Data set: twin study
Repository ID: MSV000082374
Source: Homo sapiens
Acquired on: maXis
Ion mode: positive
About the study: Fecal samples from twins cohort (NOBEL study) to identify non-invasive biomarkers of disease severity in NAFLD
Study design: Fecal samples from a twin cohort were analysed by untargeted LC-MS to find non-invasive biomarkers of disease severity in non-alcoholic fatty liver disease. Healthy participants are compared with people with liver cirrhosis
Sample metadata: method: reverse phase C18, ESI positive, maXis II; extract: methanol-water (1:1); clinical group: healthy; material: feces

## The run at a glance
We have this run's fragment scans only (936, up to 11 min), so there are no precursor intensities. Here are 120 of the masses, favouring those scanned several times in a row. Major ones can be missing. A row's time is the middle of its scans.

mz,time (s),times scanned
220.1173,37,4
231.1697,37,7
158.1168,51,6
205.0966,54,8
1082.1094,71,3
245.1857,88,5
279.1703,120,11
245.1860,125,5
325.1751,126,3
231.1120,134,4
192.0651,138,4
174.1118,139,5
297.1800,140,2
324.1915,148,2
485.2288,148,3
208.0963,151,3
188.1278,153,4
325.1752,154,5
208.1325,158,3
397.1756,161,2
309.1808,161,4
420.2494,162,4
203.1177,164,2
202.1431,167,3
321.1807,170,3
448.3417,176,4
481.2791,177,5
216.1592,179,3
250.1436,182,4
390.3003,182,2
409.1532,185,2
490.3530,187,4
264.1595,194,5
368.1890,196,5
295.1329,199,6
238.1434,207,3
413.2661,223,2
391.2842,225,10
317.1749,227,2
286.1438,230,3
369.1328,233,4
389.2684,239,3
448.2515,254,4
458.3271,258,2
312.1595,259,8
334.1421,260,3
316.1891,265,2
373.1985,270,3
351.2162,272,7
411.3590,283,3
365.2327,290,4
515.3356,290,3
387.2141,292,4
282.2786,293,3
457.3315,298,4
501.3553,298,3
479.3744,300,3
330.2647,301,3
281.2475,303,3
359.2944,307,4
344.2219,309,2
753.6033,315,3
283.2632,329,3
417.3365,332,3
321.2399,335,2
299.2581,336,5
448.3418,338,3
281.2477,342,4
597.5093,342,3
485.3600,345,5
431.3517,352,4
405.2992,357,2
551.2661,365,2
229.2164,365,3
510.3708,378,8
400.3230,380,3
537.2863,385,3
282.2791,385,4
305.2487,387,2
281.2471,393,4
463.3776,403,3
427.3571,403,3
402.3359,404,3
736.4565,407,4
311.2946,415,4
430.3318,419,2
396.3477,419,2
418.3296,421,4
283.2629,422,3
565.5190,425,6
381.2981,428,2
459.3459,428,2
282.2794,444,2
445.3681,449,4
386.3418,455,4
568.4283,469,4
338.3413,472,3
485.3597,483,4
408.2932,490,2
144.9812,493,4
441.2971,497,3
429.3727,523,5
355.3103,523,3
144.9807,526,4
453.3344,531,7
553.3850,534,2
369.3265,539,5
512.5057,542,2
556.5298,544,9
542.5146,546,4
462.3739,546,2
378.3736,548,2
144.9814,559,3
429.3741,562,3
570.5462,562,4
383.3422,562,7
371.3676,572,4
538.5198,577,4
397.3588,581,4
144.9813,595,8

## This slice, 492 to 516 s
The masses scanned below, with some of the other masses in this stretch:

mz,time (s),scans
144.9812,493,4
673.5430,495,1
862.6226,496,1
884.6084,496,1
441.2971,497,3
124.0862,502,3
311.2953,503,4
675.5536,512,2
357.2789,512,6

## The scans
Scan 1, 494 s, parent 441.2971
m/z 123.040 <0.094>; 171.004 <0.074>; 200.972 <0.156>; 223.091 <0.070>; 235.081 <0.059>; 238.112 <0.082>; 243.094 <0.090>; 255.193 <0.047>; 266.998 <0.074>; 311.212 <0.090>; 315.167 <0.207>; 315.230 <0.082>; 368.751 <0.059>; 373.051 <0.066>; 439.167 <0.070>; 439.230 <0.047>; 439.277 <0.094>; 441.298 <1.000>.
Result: Best ion formula, uncertain: C26H42NaO4+. A better scan would help confirm this.

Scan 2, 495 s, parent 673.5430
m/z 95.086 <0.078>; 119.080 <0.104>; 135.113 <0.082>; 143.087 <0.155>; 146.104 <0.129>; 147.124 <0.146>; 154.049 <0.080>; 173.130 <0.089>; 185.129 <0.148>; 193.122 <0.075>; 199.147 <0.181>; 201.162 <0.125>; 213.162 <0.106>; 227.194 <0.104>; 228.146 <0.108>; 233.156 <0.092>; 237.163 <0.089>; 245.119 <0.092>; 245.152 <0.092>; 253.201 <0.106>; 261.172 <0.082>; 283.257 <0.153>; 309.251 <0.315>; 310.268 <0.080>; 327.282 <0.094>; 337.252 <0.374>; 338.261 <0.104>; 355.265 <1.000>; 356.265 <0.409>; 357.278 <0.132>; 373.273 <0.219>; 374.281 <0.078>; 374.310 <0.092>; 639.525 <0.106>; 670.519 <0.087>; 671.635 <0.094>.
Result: Best ion formula, uncertain: C42H73O6+.

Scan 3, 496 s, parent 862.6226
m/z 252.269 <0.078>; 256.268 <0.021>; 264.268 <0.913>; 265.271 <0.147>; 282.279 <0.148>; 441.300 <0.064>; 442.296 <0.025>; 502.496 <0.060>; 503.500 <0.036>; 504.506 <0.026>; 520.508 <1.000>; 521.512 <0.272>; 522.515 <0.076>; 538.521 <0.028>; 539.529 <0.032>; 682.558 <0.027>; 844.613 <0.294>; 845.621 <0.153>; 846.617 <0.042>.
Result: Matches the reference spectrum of Hex2Cer 18:1;O2/16:0: C46H87NO13, ion [M+H]+. (dihexosylceramide).
Assigned peaks:
- m/z 845.621 C46H87NO12+•
- m/z 844.613 C46H86NO12+
- m/z 538.521 C34H68NO3+
- m/z 520.508 C34H66NO2+
- m/z 502.496 C34H64NO+
- m/z 282.279 C18H36NO+
- m/z 264.268 C18H34N+
- m/z 252.269 C17H34N+

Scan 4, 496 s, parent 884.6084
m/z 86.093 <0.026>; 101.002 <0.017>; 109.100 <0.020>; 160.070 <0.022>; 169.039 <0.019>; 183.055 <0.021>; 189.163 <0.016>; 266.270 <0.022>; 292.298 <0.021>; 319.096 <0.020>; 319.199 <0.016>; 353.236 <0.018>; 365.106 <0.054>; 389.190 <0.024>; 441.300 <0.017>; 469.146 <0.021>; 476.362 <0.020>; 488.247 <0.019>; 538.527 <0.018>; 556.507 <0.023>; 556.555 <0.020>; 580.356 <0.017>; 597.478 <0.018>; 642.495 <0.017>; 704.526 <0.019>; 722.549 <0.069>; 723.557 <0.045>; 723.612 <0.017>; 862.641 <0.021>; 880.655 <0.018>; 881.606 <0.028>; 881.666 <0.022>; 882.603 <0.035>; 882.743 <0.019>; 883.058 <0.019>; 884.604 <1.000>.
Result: Appears at about the same time as scan 3, and together they fit one molecule, C46H87NO13, as [M+H]+ there and [M+Na]+ here. The ion is then C46H87NNaO13+.
Assigned peaks:
- m/z 884.604 C46H87NNaO13+ (precursor)
- m/z 723.557 C39H79O11+
- m/z 722.549 C40H77NNaO8+
- m/z 642.495 C36H68NO8+
- m/z 580.356 C30H53NaO9+•
- m/z 538.527 C36H69NNa+
- m/z 441.300 C28H41O4+
- m/z 353.236 C23H31NO2+•
- m/z 319.096 C20H15O4+
- m/z 189.163 C14H21+
- m/z 109.100 C8H13+

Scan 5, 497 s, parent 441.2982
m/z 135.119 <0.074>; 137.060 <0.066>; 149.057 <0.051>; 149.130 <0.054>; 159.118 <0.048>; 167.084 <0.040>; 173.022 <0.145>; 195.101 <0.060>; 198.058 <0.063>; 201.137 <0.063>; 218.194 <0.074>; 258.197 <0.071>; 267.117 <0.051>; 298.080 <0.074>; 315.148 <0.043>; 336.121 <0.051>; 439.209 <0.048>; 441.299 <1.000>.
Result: Best ion formula, uncertain: C26H42NaO4+. A better scan would help confirm this.

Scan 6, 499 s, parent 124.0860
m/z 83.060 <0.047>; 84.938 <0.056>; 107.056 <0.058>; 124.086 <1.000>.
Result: Best ion formula, uncertain: C6H10N3+.

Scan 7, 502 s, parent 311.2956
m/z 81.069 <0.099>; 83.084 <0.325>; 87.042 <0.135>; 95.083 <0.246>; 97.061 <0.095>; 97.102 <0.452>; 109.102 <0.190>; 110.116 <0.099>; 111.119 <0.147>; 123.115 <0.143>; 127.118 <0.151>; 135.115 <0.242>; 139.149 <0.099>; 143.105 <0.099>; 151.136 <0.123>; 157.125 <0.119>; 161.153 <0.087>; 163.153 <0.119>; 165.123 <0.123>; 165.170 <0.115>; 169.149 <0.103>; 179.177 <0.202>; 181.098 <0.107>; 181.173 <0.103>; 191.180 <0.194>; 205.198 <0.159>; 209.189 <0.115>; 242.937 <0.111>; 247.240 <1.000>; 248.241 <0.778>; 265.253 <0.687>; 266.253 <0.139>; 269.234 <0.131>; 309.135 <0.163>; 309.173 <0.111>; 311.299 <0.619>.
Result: Mass differences fit C2H6O to 265.253. Fragments with one fitting formula: 161.153 C9H21O2+, 139.149 C10H19+, 97.102 C7H13+, 83.084 C6H11+, 81.069 C6H9+.

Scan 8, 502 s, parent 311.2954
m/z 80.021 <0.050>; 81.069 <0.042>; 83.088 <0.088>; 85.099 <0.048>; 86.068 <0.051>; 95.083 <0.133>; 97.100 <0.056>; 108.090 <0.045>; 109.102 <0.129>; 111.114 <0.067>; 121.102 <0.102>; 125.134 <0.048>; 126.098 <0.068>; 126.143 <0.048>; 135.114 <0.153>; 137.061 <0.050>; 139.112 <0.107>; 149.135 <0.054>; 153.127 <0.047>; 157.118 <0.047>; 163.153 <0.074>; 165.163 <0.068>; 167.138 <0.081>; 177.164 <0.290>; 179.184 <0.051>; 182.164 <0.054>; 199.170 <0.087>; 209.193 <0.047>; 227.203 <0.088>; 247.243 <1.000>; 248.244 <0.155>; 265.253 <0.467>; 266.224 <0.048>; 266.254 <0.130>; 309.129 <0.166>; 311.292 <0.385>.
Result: Composition C20H39O2+; not identified further.

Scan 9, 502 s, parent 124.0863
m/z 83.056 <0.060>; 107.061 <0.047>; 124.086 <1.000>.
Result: Best ion formula, uncertain: C6H10N3+. A better scan would help confirm this.

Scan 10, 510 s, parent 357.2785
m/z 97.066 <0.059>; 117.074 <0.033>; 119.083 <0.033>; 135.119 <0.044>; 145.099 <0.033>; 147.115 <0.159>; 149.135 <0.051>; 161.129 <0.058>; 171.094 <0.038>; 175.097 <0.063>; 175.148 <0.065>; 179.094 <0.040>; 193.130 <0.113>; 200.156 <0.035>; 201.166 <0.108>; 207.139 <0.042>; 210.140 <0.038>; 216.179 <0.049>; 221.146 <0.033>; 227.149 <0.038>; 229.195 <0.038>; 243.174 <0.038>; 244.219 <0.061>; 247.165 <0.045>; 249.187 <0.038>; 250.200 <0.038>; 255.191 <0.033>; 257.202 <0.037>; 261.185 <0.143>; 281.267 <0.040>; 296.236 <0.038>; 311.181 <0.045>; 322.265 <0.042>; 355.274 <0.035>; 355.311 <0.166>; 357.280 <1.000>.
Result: Best ion formula, uncertain: C24H37O2+.

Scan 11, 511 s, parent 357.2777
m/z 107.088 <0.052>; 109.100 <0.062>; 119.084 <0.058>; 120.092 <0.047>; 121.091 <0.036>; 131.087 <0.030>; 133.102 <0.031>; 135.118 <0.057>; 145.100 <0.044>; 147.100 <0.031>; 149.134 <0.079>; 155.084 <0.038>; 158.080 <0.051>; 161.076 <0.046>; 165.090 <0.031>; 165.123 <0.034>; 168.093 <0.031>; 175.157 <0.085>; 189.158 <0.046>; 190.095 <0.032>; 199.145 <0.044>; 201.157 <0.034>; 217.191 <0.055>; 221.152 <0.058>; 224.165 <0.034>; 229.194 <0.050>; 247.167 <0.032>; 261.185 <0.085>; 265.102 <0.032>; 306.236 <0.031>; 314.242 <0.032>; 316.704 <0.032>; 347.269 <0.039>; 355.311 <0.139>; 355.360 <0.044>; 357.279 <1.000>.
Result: Best ion formula, uncertain: C24H37O2+.

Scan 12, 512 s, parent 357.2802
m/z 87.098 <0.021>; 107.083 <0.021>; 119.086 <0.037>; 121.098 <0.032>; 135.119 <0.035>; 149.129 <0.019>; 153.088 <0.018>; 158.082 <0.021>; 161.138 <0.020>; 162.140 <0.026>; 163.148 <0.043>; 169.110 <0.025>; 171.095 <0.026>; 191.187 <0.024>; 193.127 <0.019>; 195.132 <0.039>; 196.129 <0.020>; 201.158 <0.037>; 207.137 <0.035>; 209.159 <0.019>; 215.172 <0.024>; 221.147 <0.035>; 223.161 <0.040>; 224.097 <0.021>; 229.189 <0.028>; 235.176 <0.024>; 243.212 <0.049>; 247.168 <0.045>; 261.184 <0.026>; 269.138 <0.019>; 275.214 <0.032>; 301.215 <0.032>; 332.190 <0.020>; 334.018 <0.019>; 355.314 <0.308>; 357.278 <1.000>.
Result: Best ion formula, uncertain: C24H37O2+. A better scan would help confirm this.

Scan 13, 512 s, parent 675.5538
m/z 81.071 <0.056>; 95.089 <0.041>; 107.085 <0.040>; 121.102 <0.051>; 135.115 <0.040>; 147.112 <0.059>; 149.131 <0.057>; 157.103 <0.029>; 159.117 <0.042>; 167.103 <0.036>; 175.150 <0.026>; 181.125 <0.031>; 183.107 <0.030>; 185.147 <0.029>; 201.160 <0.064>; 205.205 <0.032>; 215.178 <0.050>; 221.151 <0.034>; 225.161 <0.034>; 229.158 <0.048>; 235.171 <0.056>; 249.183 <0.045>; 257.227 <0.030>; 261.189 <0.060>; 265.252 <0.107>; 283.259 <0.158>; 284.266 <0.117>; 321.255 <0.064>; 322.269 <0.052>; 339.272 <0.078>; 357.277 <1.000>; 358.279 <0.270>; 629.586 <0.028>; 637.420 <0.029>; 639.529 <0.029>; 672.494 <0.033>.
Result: Best ion formula, uncertain: C42H75O6+. A better scan would help confirm this. (p = 0.83).
Assigned peaks:
- m/z 357.277 C24H37O2+
- m/z 321.255 C24H33+
- m/z 265.252 C18H33O+
- m/z 249.183 C16H25O2+
- m/z 229.158 C16H21O+
- m/z 215.178 C16H23+
- m/z 149.131 C11H17+
- m/z 135.115 C10H15+
- m/z 107.085 C8H11+
- m/z 81.071 C6H9+

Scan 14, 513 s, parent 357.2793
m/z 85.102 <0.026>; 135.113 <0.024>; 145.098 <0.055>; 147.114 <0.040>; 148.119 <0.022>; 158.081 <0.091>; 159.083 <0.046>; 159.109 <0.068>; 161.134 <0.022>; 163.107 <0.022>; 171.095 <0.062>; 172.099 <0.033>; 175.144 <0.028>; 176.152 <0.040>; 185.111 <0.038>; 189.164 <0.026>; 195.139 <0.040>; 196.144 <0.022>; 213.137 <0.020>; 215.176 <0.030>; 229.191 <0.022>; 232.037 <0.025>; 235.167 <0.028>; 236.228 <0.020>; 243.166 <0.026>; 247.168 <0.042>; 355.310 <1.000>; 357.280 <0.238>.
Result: Best ion formula, uncertain: C24H37O2+. A better scan would help confirm this. Much of the strong signal is not assigned to this ion.

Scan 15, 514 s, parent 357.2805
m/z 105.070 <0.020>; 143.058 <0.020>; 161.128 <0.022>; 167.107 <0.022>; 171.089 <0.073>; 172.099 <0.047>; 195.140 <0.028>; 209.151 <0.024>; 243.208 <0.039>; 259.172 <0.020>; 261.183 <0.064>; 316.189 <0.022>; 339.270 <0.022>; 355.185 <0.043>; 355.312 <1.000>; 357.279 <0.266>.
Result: Best ion formula, uncertain: C24H37O2+. A better scan would help confirm this. Much of the strong signal is not assigned to this ion.

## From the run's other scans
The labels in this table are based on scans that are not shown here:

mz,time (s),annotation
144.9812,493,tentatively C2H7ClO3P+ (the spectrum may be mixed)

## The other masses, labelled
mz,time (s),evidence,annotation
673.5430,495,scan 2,tentatively C42H73O6+
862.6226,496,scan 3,"putatively Hex2Cer 18:1;O2/16:0, C46H87NO13 [M+H]+"
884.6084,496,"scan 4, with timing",probably [M+Na]+ of the molecule that gives 862.6226 (putatively Hex2Cer 18:1;O2/16:0)
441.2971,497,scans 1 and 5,tentatively C26H42NaO4+
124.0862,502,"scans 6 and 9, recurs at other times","tentatively C6H10N3+ (perhaps background, or a peak's tail)"
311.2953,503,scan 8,probably C20H39O2+
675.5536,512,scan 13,tentatively C42H75O6+
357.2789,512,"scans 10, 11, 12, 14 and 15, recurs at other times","tentatively C24H37O2+ (perhaps background, or a peak's tail)"

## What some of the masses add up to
- At 496 s, 2 masses probably come from one molecule, putatively Hex2Cer 18:1;O2/16:0 (C46H87NO13): 862.6226 [M+H]+ and 884.6084 [M+Na]+.